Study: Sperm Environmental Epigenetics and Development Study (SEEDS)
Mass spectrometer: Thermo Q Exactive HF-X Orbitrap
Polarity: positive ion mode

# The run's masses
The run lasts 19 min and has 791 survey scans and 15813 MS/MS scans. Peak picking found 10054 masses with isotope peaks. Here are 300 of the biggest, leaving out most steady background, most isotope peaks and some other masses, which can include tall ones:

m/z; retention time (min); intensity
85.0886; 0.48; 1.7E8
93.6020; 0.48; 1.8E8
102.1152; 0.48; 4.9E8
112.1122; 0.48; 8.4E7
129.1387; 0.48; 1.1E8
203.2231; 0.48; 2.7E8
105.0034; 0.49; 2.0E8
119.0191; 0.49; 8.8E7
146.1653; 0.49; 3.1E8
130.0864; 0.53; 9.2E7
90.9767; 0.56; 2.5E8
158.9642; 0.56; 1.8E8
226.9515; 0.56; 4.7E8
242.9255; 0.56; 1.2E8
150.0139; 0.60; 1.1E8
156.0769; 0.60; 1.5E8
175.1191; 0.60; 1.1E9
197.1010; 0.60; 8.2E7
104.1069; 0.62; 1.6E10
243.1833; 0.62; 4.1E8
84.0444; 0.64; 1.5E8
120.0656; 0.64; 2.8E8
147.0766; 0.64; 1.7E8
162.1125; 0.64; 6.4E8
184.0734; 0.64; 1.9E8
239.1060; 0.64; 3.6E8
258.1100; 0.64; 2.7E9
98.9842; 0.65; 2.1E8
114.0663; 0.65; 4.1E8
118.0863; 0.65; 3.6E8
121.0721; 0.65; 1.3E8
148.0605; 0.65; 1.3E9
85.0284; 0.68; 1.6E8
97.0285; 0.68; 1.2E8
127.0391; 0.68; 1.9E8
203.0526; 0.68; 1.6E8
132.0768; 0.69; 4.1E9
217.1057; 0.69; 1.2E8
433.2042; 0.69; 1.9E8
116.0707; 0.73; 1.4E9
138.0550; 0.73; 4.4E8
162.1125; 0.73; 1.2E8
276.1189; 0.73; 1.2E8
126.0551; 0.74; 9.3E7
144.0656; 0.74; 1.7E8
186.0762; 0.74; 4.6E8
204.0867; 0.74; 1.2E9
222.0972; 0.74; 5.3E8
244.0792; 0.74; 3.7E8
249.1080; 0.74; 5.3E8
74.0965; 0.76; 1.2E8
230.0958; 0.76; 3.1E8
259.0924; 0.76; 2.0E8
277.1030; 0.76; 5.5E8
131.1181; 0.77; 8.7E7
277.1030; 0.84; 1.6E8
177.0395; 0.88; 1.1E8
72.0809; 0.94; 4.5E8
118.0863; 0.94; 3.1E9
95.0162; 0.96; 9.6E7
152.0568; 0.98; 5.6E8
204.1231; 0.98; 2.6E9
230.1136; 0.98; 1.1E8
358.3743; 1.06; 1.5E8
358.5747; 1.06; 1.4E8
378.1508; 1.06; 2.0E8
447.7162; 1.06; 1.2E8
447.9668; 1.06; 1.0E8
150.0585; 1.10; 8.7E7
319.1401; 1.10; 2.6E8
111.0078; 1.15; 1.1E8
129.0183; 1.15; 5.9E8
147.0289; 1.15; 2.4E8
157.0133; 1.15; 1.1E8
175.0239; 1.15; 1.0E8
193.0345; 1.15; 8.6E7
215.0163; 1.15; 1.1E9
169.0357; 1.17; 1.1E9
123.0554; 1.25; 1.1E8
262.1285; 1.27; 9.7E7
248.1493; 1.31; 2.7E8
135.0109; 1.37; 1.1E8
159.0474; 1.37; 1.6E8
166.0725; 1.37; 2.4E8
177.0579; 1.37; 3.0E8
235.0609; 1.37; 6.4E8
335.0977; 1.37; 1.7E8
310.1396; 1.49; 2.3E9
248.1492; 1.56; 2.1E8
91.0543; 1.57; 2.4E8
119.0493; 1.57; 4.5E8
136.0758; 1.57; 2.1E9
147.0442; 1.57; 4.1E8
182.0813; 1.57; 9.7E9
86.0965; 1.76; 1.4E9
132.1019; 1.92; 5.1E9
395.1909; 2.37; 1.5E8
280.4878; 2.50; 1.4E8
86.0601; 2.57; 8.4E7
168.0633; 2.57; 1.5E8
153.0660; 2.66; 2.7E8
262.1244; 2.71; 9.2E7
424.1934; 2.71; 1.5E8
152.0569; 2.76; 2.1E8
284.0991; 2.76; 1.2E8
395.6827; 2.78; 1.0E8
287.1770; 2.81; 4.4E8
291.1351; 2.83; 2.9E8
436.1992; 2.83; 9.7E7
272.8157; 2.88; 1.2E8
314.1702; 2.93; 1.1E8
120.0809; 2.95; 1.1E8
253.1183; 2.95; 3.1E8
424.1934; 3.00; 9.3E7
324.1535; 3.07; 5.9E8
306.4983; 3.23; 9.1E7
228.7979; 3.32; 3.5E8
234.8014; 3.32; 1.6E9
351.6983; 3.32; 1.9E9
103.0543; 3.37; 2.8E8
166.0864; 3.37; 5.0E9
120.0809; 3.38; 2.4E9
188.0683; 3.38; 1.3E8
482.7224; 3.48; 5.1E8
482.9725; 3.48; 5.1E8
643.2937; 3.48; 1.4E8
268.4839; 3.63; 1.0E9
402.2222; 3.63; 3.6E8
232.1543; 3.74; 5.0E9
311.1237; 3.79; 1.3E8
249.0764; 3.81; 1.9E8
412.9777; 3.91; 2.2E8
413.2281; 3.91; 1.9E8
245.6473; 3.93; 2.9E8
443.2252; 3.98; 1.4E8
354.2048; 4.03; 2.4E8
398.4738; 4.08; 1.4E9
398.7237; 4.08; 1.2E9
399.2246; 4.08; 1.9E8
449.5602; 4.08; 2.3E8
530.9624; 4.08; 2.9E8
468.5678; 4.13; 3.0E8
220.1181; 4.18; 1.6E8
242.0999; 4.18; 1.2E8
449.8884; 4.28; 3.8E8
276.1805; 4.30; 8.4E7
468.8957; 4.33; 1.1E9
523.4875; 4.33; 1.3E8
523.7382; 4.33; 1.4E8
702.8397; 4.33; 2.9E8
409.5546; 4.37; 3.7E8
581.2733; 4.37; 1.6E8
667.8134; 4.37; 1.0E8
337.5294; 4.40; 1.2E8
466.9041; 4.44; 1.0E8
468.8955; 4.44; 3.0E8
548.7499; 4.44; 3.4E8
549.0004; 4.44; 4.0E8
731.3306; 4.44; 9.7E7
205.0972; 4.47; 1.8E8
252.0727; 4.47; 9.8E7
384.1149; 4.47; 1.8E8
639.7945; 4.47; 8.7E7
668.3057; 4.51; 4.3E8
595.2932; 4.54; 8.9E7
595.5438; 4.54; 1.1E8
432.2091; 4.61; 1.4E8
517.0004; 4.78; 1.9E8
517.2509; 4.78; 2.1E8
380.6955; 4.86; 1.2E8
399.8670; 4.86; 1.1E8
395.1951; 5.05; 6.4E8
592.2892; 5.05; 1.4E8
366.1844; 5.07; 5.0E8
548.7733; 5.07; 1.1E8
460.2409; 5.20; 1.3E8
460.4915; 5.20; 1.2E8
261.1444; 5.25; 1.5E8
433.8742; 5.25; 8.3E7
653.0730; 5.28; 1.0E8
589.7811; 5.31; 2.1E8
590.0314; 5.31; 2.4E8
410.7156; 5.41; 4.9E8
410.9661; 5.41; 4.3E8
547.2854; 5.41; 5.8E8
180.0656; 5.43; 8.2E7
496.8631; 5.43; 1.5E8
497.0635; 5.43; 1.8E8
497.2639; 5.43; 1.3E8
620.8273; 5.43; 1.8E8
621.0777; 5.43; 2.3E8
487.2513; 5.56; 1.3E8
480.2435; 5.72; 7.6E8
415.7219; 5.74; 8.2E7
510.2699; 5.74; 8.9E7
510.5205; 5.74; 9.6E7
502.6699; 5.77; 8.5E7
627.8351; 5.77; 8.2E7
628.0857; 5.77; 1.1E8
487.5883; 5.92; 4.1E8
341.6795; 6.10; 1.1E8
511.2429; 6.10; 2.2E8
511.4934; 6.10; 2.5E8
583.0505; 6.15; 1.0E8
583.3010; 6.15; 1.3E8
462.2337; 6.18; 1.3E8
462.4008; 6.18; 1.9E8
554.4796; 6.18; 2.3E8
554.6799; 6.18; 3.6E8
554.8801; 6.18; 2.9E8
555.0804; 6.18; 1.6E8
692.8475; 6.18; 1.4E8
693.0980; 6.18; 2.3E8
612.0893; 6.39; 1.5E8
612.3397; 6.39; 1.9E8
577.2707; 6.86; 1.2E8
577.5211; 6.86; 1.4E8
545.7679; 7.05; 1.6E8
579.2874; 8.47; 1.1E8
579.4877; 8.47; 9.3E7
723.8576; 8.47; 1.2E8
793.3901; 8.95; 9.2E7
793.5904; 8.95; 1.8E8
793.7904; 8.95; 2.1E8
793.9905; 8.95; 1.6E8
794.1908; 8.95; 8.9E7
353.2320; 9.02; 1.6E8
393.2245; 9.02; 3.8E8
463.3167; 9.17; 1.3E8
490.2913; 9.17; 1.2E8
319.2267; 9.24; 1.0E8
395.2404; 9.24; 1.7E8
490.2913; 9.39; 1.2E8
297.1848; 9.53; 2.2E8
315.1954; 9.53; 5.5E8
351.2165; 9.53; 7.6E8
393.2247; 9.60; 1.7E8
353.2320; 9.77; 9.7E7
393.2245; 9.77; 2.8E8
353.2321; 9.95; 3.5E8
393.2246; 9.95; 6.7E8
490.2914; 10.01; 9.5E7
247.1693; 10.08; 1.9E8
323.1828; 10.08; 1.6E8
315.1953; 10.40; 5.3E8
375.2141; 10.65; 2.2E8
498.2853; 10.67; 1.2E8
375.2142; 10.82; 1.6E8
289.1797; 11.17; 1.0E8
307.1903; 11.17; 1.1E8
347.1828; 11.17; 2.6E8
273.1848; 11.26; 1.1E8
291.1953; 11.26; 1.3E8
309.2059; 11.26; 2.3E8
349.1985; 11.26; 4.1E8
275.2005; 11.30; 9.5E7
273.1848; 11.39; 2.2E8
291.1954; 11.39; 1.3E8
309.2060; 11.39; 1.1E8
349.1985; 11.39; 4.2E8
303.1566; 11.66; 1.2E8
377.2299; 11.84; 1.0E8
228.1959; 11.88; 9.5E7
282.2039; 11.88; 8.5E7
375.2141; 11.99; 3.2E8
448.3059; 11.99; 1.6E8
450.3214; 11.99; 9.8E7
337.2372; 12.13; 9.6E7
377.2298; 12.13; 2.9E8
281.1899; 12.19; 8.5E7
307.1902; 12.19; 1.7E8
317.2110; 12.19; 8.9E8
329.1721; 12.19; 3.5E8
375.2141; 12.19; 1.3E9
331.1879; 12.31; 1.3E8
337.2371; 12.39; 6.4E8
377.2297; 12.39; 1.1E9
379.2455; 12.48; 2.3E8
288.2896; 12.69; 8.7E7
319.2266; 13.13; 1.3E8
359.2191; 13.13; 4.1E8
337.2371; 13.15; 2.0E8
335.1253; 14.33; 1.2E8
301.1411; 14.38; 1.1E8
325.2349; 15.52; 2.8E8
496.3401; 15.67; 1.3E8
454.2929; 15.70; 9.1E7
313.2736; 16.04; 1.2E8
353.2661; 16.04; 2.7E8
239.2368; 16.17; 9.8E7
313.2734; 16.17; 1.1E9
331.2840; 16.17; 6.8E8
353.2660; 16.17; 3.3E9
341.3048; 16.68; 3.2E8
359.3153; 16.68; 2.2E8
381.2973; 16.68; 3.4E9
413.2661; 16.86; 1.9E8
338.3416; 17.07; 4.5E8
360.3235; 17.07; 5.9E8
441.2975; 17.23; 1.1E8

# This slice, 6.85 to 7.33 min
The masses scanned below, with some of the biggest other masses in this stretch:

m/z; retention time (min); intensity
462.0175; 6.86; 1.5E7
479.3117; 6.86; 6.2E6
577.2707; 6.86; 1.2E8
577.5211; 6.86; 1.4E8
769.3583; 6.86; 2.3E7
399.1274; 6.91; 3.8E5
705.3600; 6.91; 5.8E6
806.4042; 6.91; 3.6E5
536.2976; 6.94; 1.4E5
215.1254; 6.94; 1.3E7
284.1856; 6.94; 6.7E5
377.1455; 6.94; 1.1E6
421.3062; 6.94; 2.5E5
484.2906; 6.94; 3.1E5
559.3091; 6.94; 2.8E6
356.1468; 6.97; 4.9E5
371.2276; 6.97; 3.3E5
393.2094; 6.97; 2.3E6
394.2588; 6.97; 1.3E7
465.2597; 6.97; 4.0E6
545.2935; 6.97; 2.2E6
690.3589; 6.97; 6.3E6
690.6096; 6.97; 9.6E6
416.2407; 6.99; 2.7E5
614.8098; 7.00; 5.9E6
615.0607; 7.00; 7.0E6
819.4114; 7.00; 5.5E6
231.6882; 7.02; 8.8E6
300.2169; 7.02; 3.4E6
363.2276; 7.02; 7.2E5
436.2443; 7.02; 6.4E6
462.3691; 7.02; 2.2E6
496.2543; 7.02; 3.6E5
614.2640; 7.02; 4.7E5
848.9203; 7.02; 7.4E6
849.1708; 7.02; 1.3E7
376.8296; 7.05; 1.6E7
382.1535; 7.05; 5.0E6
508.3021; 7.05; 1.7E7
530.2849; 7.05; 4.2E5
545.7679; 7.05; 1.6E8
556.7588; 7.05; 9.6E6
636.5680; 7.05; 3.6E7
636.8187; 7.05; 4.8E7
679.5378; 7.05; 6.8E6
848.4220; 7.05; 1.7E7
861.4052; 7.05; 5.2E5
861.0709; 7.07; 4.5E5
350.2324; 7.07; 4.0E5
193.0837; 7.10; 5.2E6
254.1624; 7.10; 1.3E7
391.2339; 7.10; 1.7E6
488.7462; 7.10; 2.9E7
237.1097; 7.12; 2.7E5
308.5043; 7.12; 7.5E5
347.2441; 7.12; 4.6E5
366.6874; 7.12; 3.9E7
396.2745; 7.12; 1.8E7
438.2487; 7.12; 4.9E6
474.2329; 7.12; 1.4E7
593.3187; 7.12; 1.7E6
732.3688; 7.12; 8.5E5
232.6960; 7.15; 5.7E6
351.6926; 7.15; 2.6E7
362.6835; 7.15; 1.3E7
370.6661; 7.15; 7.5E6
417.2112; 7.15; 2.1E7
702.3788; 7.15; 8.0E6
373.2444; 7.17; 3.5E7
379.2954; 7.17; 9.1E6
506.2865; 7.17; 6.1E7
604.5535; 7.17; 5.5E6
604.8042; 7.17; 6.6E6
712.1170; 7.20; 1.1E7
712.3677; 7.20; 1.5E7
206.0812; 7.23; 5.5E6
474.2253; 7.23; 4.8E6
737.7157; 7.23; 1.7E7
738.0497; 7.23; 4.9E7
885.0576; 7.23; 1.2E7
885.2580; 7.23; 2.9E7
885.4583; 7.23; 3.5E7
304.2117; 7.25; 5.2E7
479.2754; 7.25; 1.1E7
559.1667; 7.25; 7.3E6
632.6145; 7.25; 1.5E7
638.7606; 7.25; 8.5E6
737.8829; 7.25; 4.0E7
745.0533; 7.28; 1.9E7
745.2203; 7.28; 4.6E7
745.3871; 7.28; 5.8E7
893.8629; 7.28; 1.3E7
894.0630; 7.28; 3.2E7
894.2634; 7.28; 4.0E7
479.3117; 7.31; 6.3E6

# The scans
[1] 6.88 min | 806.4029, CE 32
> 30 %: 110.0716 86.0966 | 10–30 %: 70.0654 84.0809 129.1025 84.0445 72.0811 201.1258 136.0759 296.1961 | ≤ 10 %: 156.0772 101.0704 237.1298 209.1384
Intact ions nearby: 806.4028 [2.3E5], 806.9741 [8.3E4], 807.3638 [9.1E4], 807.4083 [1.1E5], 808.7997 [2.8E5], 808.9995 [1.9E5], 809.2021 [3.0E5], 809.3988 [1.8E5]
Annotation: Fragments with one fitting formula: 156.0772 C6H10N3O2+, 136.0759 C8H10NO+, 129.1025 C6H13N2O+, 110.0716 C5H8N3+, 86.0966 C5H12N+, 84.0809 C5H10N+, 84.0445 C4H6NO+, 72.0811 C4H10N+, 70.0654 C4H8N+.

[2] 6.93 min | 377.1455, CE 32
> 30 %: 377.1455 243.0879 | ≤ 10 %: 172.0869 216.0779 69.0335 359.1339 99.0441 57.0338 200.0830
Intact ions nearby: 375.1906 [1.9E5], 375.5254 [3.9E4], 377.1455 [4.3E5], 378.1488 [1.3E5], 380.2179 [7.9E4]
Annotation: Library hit: Riboflavin; C17H20N4O6; [M+H]+; Cc1cc2nc3c(=O)[nH]c(=O)nc-3n(CC(O)C(O)C(O)CO)c2cc1C.
Peaks: 57.0338 = C3H5O+ | 69.0335 = C4H5O+ | 99.0441 = C5H7O2+ | 172.0869 = C10H10N3+ | 216.0779 = C11H10N3O2+ | 243.0879 = C12H11N4O2+ from *n1c2nc(=O)[nH]c(=O)c-2nc2cc(C)c(C)cc21 | 377.1455 = C17H21N4O6+ precursor

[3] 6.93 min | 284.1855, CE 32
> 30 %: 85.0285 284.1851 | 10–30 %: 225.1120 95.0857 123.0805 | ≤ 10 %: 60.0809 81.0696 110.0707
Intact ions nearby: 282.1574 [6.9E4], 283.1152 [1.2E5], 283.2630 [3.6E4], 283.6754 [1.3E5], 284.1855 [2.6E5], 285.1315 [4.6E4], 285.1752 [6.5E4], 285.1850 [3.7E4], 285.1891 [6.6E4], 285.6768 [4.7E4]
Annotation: Lipid: CAR 8:2 (C15H25NO4, [M+H]+).
Peaks: 60.0809 = C3H10N+ | 81.0696 = C6H9+ | 85.0285 = C4H5O2+ | 95.0857 = C7H11+ | 123.0805 = C8H11O+ | 225.1120 = C12H17O4+ | 284.1851 = C15H26NO4+ precursor

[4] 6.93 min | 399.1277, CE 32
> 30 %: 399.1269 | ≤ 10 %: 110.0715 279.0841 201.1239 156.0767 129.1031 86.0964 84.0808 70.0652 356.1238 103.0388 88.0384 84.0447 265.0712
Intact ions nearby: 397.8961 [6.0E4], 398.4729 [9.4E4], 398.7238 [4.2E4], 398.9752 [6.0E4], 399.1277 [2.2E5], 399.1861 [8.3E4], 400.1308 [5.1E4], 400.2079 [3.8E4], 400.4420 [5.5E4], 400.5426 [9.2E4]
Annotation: [M+Na]+ of C17H20N4O6; best candidate, uncertain: Riboflavin, Cc1cc2nc3c(=O)[nH]c(=O)nc-3n(CC(O)C(O)C(O)CO)c2cc1C. A better scan would help confirm this. Confidence 0.63. The spectrum may be mixed.
Chance of each structure for C17H20N4O6 [M+Na]+: 0.63 Riboflavin, Cc1cc2nc3c(=O)[nH]c(=O)nc-3n(CC(O)C(O)C(O)CO)c2cc1C | 0.10 Cc1cc2nc(-c3nnco3)c(=O)n(CC(O)C(O)C(O)CO)c2cc1C | 0.09 Cc1cc(CC(O)C(O)C(O)CO)c2nc3[nH]c(=O)[nH]c(=O)c3nc2c1C | 0.18 something else
Peaks: 70.0652 = C4H8N+ | 84.0447 = C4H6NO+ | 84.0808 = C5H10N+ | 86.0964 = C5H12N+ | 103.0388 = C4H7O3+ | 110.0715 = C5H8N3+ | 129.1031 = C6H13N2O+ | 156.0767 = C6H10N3O2+ | 201.1239 = C9H17N2O3+ | 265.0712 = C13H13O6+ | 279.0841 = C12H16NaO6+ | 399.1269 = C17H20N4NaO6+ precursor

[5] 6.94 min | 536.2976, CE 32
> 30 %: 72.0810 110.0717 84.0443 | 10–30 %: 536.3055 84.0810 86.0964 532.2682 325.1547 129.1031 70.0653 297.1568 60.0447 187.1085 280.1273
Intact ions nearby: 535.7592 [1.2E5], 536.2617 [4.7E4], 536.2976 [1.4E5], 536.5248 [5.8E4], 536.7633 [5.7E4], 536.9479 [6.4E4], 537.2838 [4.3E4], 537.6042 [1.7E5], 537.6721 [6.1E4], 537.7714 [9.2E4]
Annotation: Fragments with one fitting formula: 110.0717 C5H8N3+, 86.0964 C5H12N+, 84.0810 C5H10N+, 84.0443 C4H6NO+, 72.0810 C4H10N+, 70.0653 C4H8N+, 60.0447 C2H6NO+. The spectrum may be mixed.

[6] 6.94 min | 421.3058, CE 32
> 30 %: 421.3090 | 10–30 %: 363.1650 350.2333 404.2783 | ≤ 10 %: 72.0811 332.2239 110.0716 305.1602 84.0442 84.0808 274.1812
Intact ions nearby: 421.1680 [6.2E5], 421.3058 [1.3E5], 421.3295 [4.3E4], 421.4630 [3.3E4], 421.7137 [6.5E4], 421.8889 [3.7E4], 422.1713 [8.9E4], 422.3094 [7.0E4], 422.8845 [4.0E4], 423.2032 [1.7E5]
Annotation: Fragments with one fitting formula: 110.0716 C5H8N3+, 84.0808 C5H10N+, 84.0442 C4H6NO+, 72.0811 C4H10N+. The spectrum may be mixed.

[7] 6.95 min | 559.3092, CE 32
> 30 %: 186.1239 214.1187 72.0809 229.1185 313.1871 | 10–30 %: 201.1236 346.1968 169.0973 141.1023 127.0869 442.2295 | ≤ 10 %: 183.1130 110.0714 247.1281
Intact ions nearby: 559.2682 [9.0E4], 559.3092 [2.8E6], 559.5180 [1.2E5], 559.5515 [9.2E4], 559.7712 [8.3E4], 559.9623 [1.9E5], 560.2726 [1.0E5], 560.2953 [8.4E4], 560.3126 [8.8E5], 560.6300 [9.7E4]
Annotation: C24H43N6O9+; most likely C24H42N6O9 as [M+H]+. No structure assigned. Confidence 1.00.
Chance of each structure for C24H42N6O9 [M+H]+: 0.15 CC(C)C(NC(=O)C(CCC(=O)O)NC(=O)C(NC(=O)C(NC(=O)C(N)CC(N)=O)C(C)C)C(C)C)C(=O)O (in silico) | 0.85 something else
Peaks: 72.0809 = C4H10N+ | 110.0714 = C5H8N3+ | 127.0869 = C6H11N2O+ | 141.1023 = C7H13N2O+ | 169.0973 = C8H13N2O2+ | 183.1130 = C9H15N2O2+ | 186.1239 = C8H16N3O2+ | 201.1236 = C9H17N2O3+ | 214.1187 = C9H16N3O3+ | 229.1185 = C10H17N2O4+ | 346.1968 = C15H28N3O6+ | 442.2295 = C19H32N5O7+

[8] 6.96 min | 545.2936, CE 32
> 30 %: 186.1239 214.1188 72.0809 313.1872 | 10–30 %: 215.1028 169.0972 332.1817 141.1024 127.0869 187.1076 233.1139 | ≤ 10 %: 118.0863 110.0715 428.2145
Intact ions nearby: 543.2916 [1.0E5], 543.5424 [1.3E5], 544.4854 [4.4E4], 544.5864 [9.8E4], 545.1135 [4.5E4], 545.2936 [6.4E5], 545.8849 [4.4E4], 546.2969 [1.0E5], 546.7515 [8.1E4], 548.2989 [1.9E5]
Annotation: C23H41N6O9+; most likely C23H40N6O9 as [M+H]+. No structure assigned. Confidence 0.98. Class: Carboxylic acids and derivatives.
Chance of each structure for C23H40N6O9 [M+H]+: 0.21 CC(C)C(NC(=O)C(CC(=O)O)NC(=O)C(NC(=O)C(NC(=O)C(N)CC(N)=O)C(C)C)C(C)C)C(=O)O (in silico) | 0.79 something else
Peaks: 72.0809 = C4H10N+ | 110.0715 = C5H8N3+ | 118.0863 = C5H12NO2+ | 127.0869 = C6H11N2O+ | 141.1024 = C7H13N2O+ | 169.0972 = C8H13N2O2+ | 186.1239 = C8H16N3O2+ | 187.1076 = C8H15N2O3+ | 214.1188 = C9H16N3O3+ | 215.1028 = C9H15N2O4+ | 313.1872 = C14H25N4O4+ | 332.1817 = C14H26N3O6+ | 428.2145 = C18H30N5O7+

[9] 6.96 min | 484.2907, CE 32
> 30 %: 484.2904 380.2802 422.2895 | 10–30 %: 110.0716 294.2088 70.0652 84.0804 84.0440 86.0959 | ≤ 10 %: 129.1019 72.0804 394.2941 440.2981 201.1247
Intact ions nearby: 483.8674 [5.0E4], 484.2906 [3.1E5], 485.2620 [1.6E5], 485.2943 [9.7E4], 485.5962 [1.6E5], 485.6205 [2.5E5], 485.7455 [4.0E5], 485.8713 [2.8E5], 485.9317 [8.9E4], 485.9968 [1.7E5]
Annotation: Fragments with one fitting formula: 110.0716 C5H8N3+, 84.0804 C5H10N+, 84.0440 C4H6NO+, 72.0804 C4H10N+, 70.0652 C4H8N+.

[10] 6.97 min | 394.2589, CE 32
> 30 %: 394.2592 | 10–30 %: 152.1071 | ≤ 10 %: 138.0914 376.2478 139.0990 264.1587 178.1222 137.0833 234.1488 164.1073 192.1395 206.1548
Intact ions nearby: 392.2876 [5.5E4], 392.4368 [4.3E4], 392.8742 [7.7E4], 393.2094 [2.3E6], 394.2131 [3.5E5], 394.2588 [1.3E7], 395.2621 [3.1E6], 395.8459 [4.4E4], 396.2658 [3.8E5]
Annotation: Composition C22H36NO5+; not identified further. Confidence 0.99.
Peaks: 138.0914 = C8H12NO+ | 152.1071 = C9H14NO+ | 164.1073 = C10H14NO+ | 178.1222 = C11H16NO+ | 206.1548 = C13H20NO+ | 234.1488 = C14H20NO2+ | 376.2478 = C22H34NO4+ | 394.2592 = C22H36NO5+ precursor

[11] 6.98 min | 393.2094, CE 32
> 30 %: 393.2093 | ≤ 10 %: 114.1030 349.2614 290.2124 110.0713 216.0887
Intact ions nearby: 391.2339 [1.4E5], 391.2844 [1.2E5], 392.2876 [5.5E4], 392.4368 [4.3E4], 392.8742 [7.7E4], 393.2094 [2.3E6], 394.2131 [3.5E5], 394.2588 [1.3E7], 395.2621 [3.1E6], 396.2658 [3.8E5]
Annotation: Composition C16H34NaO9+; not identified further. Another ion of the same compound would help confirm this.

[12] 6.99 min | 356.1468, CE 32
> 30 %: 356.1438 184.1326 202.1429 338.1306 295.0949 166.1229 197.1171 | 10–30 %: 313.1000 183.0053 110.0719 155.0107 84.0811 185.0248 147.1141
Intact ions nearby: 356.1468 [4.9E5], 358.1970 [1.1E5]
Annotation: Fragments with one fitting formula: 166.1229 C10H16NO+, 84.0811 C5H10N+.

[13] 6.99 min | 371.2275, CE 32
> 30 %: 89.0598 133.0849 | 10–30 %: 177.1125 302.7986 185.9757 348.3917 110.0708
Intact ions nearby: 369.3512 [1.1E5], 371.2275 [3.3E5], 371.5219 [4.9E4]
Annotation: [M+H]+ of C16H34O9; best candidate, uncertain: Octaethylene glycol, OCCOCCOCCOCCOCCOCCOCCOCCO. Another ion of the same compound would help confirm this. Confidence 0.53.
Peaks: 89.0598 = C4H9O2+ | 177.1125 = C8H17O4+

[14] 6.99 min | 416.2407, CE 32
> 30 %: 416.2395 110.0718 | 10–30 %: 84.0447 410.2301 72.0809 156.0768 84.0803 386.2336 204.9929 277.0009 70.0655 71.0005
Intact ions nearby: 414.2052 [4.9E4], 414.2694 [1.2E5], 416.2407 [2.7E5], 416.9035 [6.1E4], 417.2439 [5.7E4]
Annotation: Composition C22H35NNaO5+; not identified further. Another ion of the same compound would help confirm this. Confidence 0.96.
Peaks: 70.0655 = C4H8N+ | 72.0809 = C4H10N+ | 84.0447 = C4H6NO+ | 84.0803 = C5H10N+ | 416.2395 = C22H35NNaO5+ precursor

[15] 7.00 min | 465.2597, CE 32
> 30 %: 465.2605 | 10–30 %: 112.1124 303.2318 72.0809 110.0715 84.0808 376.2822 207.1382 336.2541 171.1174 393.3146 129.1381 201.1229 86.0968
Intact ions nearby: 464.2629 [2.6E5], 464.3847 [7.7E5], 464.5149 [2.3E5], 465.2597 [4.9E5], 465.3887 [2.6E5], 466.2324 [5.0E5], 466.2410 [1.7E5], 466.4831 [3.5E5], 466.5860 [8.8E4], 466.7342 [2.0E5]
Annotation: Composition C24H37N2O7+; not identified further. A better scan would help confirm this. Confidence 0.97. The spectrum may be mixed.
Peaks: 72.0809 = C4H10N+ | 84.0808 = C5H10N+ | 86.0968 = C5H12N+ | 112.1124 = C7H14N+ | 129.1381 = C7H17N2+ | 171.1174 = C13H15+ | 201.1229 = C9H17N2O3+ | 207.1382 = C13H19O2+ | 303.2318 = C20H31O2+ | 336.2541 = C20H34NO3+ | 465.2605 = C24H37N2O7+ precursor

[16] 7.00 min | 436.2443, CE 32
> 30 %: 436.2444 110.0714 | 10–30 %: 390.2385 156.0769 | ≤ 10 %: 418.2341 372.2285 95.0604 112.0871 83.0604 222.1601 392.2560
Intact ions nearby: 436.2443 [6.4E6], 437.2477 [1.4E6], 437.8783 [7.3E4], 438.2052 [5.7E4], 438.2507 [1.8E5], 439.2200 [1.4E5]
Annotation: C22H34N3O6+; most likely C22H33N3O6 as [M+H]+. No structure assigned. Confidence 0.86.
Peaks: 83.0604 = C4H7N2+ | 95.0604 = C5H7N2+ | 110.0714 = C5H8N3+ | 112.0871 = C5H10N3+ | 156.0769 = C6H10N3O2+ | 222.1601 = C12H20N3O+ | 372.2285 = C21H30N3O3+ | 390.2385 = C21H32N3O4+ | 392.2560 = C21H34N3O4+ | 418.2341 = C22H32N3O5+ | 436.2444 = C22H34N3O6+ precursor

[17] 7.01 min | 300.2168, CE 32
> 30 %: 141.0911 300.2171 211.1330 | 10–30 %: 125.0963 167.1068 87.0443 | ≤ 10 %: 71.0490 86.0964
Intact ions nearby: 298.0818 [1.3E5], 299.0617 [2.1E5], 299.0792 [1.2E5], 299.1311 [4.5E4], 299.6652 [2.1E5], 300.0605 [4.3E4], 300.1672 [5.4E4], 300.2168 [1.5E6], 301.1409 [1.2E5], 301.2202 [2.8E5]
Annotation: Composition C16H30NO4+; not identified further. Confidence 0.94.
Peaks: 71.0490 = C4H7O+ | 86.0964 = C5H12N+ | 87.0443 = C4H7O2+ | 125.0963 = C8H13O+ | 141.0911 = C8H13O2+ | 167.1068 = C10H15O2+ | 211.1330 = C12H19O3+ | 300.2171 = C16H30NO4+ precursor

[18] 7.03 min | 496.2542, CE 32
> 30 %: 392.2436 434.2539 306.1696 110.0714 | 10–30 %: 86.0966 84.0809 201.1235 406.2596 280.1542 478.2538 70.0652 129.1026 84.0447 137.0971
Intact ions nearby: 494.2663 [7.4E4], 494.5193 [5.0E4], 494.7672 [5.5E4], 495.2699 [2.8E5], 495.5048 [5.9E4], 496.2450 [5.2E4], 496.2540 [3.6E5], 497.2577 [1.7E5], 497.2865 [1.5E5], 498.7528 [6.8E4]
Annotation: Fragments with one fitting formula: 129.1026 C6H13N2O+, 110.0714 C5H8N3+, 86.0966 C5H12N+, 84.0809 C5H10N+, 84.0447 C4H6NO+, 70.0652 C4H8N+.

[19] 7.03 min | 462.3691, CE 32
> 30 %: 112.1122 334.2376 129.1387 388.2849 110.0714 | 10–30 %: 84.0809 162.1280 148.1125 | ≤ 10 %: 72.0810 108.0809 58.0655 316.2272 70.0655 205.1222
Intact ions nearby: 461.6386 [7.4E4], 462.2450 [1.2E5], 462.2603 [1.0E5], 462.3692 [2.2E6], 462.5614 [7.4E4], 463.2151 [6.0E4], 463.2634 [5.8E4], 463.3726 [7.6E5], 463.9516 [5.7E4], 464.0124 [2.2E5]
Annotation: Formula candidates: C27H48N3O3+ 0.87. Top candidate: [M+H]+ of C27H47N3O3. If C27H48N3O3+: fragment formulas: 388.2849 C24H38NO3+, 334.2376 C20H32NO3+, 316.2272 C20H30NO2+, 205.1222 C13H17O2+, 162.1280 C11H16N+, 148.1125 C10H14N+, 129.1387 C7H17N2+, 112.1122 C7H14N+, 110.0714 C5H8N3+, 108.0809 C7H10N+, 84.0809 C5H10N+, 72.0810 C4H10N+, 70.0655 C4H8N+, 58.0655 C3H8N+.

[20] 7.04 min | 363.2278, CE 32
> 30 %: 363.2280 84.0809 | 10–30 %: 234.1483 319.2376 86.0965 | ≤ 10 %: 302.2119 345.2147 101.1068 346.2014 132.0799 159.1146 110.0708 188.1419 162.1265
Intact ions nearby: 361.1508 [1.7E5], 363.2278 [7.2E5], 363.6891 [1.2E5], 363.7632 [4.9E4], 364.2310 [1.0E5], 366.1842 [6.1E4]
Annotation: Composition C20H31N2O4+; not identified further. Confidence 0.98.
Peaks: 84.0809 = C5H10N+ | 86.0965 = C5H12N+ | 101.1068 = C5H13N2+ | 234.1483 = C14H20NO2+ | 302.2119 = C19H28NO2+ | 319.2376 = C19H31N2O2+ | 346.2014 = C20H28NO4+ | 363.2280 = C20H31N2O4+ precursor

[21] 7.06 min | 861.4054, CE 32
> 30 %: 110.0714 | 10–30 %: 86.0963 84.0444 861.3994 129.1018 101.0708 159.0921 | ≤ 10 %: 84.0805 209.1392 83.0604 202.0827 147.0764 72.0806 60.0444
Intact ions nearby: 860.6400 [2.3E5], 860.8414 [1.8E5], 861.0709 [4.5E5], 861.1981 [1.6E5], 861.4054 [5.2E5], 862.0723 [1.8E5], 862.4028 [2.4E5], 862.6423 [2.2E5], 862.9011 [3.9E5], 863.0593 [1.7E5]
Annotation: Fragments with one fitting formula: 159.0921 C10H11N2+, 147.0764 C5H11N2O3+, 110.0714 C5H8N3+, 101.0708 C4H9N2O+, 86.0963 C5H12N+, 84.0805 C5H10N+, 84.0444 C4H6NO+, 83.0604 C4H7N2+, 72.0806 C4H10N+, 60.0444 C2H6NO+. The spectrum may be mixed.

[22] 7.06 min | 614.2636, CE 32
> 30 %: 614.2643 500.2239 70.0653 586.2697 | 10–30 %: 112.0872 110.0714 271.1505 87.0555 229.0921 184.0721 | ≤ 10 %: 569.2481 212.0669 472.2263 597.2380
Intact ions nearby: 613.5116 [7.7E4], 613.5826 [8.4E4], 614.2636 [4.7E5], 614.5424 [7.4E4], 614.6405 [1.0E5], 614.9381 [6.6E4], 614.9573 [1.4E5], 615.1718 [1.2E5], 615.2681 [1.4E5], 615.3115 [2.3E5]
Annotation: Mass differences fit NH3 to 597.2380, CO to 586.2697. Fragments with one fitting formula: 112.0872 C5H10N3+, 110.0714 C5H8N3+, 87.0555 C3H7N2O+, 70.0653 C4H8N+.

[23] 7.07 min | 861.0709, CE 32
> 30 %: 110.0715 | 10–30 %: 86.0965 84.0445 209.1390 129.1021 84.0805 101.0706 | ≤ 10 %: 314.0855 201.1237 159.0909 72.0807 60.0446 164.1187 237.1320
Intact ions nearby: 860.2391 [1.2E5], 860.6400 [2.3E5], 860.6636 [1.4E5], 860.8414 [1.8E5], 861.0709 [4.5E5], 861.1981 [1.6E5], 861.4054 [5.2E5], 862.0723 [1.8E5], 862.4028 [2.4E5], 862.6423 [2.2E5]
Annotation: Fragments with one fitting formula: 164.1187 C9H14N3+, 129.1021 C6H13N2O+, 110.0715 C5H8N3+, 101.0706 C4H9N2O+, 86.0965 C5H12N+, 84.0805 C5H10N+, 84.0445 C4H6NO+, 72.0807 C4H10N+, 60.0446 C2H6NO+. The spectrum may be mixed.

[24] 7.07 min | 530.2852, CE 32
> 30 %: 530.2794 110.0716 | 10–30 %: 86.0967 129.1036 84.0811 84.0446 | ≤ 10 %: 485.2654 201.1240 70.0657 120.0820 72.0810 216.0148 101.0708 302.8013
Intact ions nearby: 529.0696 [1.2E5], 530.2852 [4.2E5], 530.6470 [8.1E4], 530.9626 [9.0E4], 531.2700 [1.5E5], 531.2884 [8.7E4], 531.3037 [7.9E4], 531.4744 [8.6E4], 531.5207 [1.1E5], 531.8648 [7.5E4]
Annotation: Mass differences fit CH3NO to 485.2654. Fragments with one fitting formula: 110.0716 C5H8N3+, 101.0708 C4H9N2O+, 86.0967 C5H12N+, 84.0811 C5H10N+, 84.0446 C4H6NO+, 72.0810 C4H10N+, 70.0657 C4H8N+.

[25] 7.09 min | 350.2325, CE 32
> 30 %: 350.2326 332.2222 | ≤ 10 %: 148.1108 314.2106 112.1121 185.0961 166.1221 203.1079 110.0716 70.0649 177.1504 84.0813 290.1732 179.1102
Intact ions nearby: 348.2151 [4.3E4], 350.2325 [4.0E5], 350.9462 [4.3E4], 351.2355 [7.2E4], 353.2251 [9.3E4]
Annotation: Composition C20H32NO4+; not identified further. Confidence 0.99.
Peaks: 70.0649 = C4H8N+ | 84.0813 = C5H10N+ | 112.1121 = C7H14N+ | 166.1221 = C10H16NO+ | 185.0961 = C13H13O+ | 332.2222 = C20H30NO3+ | 350.2326 = C20H32NO4+ precursor

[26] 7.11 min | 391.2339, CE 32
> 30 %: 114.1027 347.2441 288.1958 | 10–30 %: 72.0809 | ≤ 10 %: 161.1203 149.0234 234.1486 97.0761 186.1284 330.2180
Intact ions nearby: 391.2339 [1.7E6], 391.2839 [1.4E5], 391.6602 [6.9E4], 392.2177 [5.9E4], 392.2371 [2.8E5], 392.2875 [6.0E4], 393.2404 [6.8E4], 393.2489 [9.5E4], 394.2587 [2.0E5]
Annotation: Formula candidates: C20H31N4O4+ 0.86. Top candidate: [M+H]+ of C20H30N4O4. If C20H31N4O4+: fragments: 347.2441 C19H31N4O2+, 330.2180 C19H28N3O2+, 288.1958 C18H26NO2+, 234.1486 C14H20NO2+, 186.1284 C13H16N+, 149.0234 C8H5O3+, 114.1027 C5H12N3+, 97.0761 C5H9N2+, 72.0809 C4H10N+. Mass differences fit CO2 to 347.2441.

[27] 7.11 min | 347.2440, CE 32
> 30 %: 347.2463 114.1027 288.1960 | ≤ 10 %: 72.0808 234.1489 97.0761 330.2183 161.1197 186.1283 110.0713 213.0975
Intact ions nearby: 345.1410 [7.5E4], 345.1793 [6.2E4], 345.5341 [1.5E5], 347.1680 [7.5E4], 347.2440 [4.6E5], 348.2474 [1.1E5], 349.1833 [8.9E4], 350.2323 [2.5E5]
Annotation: Precursor ion composition C19H31N4O2+; no structure assigned.
Peaks: 72.0808 = C4H10N+ | 97.0761 = C5H9N2+ | 110.0713 = C5H8N3+ | 114.1027 = C5H12N3+ | 186.1283 = C13H16N+ | 234.1489 = C14H20NO2+ | 288.1960 = C18H26NO2+ | 330.2183 = C19H28N3O2+ | 347.2463 = C19H31N4O2+ precursor

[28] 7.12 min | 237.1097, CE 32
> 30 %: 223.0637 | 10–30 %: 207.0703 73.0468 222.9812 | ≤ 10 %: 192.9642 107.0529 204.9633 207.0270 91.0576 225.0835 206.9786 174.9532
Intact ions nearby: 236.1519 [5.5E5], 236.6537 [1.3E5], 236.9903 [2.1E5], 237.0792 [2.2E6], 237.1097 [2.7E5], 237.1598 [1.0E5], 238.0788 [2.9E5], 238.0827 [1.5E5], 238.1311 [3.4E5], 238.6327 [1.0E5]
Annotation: Likely siloxane background ion. Confidence 0.95. The spectrum may be mixed.

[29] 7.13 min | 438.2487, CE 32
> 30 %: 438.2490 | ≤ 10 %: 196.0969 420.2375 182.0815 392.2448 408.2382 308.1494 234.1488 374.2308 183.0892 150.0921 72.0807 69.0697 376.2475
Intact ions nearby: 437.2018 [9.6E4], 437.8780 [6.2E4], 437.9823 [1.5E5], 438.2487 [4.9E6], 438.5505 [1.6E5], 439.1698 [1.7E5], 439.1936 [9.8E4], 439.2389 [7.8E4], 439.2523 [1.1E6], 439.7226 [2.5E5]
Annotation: Composition C23H36NO7+; not identified further. Confidence 0.98.
Peaks: 69.0697 = C5H9+ | 72.0807 = C4H10N+ | 150.0921 = C9H12NO+ | 182.0815 = C9H12NO3+ | 183.0892 = C9H13NO3+• | 196.0969 = C10H14NO3+ | 234.1488 = C14H20NO2+ | 308.1494 = C16H22NO5+ | 376.2475 = C22H34NO4+ | 392.2448 = C22H34NO5+ | 408.2382 = C22H34NO6+ | 420.2375 = C23H34NO6+ | 438.2490 = C23H36NO7+ precursor

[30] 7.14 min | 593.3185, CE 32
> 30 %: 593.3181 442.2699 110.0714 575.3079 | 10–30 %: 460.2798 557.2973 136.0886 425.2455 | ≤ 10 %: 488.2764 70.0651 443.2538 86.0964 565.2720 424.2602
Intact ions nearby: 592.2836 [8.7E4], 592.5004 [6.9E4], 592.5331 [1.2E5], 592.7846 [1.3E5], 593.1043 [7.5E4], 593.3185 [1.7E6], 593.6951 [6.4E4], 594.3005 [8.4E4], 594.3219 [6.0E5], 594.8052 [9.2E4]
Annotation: Formula candidates: C29H45N4O9+ 0.59. Top candidate: [M+H]+ of C29H44N4O9. If C29H45N4O9+: assigned product ions: 575.3079 C29H43N4O8+, 557.2973 C29H41N4O7+, 488.2764 C26H38N3O6+, 460.2798 C25H38N3O5+, 443.2538 C25H35N2O5+, 442.2699 C25H36N3O4+, 424.2602 C25H34N3O3+, 110.0714 C5H8N3+, 86.0964 C5H12N+, 70.0651 C4H8N+. Mass differences fit H2O to 575.3079, 2 H2O to 557.2973.

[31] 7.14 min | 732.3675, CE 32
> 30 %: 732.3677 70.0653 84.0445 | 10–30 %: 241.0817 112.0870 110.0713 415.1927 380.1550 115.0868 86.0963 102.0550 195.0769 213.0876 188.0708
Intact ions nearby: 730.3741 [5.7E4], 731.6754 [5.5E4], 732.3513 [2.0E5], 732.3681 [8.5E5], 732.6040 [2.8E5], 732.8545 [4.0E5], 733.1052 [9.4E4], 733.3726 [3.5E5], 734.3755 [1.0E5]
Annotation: Fragments with one fitting formula: 115.0868 C5H11N2O+, 112.0870 C5H10N3+, 110.0713 C5H8N3+, 102.0550 C4H8NO2+, 86.0963 C5H12N+, 84.0445 C4H6NO+, 70.0653 C4H8N+. The spectrum may be mixed.

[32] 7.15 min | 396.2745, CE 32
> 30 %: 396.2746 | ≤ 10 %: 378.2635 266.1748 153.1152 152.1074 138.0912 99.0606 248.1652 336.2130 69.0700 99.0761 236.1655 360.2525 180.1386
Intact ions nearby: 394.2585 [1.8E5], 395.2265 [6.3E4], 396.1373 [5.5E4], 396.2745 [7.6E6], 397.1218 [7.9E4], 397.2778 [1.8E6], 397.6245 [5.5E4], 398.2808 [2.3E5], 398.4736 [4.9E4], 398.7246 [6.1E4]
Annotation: Composition C22H38NO5+; not identified further. Confidence 0.99.
Peaks: 69.0700 = C5H9+ | 138.0912 = C8H12NO+ | 152.1074 = C9H14NO+ | 180.1386 = C11H18NO+ | 236.1655 = C14H22NO2+ | 248.1652 = C15H22NO2+ | 266.1748 = C15H24NO3+ | 360.2525 = C22H34NO3+ | 378.2635 = C22H36NO4+ | 396.2746 = C22H38NO5+ precursor

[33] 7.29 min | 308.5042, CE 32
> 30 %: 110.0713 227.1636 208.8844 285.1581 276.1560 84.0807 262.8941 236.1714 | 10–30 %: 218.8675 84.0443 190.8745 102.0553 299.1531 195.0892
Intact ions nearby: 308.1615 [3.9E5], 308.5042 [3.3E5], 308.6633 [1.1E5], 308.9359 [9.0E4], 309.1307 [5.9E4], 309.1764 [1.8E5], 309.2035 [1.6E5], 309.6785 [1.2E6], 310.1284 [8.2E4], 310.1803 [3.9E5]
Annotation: Fragments with one fitting formula: 102.0553 C4H8NO2+, 84.0807 C5H10N+, 84.0443 C4H6NO+. The spectrum may be mixed.

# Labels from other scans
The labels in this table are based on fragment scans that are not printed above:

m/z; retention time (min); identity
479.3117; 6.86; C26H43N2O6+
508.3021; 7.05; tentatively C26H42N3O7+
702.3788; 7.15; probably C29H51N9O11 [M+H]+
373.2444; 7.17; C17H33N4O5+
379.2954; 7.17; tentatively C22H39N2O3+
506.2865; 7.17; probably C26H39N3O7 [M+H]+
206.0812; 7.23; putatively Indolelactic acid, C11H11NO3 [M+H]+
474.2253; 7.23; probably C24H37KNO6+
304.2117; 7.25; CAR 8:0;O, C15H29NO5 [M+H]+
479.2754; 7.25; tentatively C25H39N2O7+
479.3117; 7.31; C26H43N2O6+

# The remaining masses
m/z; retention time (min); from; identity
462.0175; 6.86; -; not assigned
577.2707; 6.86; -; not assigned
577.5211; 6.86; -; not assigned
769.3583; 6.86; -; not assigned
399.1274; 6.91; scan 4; tentatively Riboflavin, C17H20N4O6 [M+Na]+ (the spectrum may be mixed)
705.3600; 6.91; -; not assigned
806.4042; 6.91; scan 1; not assigned
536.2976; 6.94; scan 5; not assigned
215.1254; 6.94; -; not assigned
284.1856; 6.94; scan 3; CAR 8:2, C15H25NO4 [M+H]+
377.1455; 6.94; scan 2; putatively Riboflavin, C17H20N4O6 [M+H]+
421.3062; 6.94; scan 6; not assigned
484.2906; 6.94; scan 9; not assigned
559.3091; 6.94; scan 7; probably C24H42N6O9 [M+H]+
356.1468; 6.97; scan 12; not assigned
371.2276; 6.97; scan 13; tentatively Octaethylene glycol, C16H34O9 [M+H]+, usually a lab contaminant
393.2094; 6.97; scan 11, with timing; probably [M+Na]+ of the molecule that gives 371.2276 (tentatively Octaethylene glycol), usually a lab contaminant
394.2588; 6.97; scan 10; C22H36NO5+
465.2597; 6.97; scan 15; probably C24H37N2O7+ (the spectrum may be mixed)
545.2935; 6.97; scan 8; probably C23H40N6O9 [M+H]+
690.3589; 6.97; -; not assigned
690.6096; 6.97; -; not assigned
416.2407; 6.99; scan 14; probably C22H35NNaO5+
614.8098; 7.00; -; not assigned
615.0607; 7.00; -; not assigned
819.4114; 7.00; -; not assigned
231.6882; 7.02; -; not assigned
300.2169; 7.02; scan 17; C16H30NO4+
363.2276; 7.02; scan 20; C20H31N2O4+
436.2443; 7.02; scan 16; probably C22H33N3O6 [M+H]+
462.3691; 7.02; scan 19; not assigned
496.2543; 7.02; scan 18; not assigned
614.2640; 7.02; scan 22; not assigned
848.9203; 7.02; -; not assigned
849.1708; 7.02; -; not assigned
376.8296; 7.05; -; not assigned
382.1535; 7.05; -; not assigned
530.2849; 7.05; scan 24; not assigned
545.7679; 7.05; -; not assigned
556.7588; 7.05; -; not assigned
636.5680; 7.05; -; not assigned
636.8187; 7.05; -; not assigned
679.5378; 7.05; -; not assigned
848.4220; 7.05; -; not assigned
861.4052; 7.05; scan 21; not assigned
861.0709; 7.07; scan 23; not assigned
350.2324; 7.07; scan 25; C20H32NO4+
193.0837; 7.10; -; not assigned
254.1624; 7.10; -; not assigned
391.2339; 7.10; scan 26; not assigned
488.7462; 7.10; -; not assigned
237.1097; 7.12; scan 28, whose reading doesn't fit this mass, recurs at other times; not assigned (perhaps background, or a peak's tail)
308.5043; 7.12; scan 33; not assigned
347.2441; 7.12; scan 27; C19H31N4O2+
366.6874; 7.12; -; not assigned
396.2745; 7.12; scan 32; C22H38NO5+
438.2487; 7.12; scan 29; C23H36NO7+
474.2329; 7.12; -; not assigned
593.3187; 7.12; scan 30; not assigned
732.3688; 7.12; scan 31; not assigned
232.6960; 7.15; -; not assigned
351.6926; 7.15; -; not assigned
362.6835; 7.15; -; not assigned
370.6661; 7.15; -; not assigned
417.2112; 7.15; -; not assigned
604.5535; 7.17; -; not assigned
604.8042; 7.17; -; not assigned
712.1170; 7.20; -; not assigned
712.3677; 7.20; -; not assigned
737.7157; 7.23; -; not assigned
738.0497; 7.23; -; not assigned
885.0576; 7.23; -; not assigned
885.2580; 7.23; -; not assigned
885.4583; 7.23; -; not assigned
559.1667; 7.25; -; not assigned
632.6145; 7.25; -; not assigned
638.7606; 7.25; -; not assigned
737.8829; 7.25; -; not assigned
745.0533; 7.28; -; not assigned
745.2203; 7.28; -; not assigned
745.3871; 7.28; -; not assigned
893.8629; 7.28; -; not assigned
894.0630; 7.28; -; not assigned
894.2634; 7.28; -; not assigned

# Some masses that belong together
- At 6.97 min, 2 masses probably come from one molecule, tentatively Octaethylene glycol (C16H34O9), usually a lab contaminant: 371.2276 [M+H]+ and 393.2094 [M+Na]+.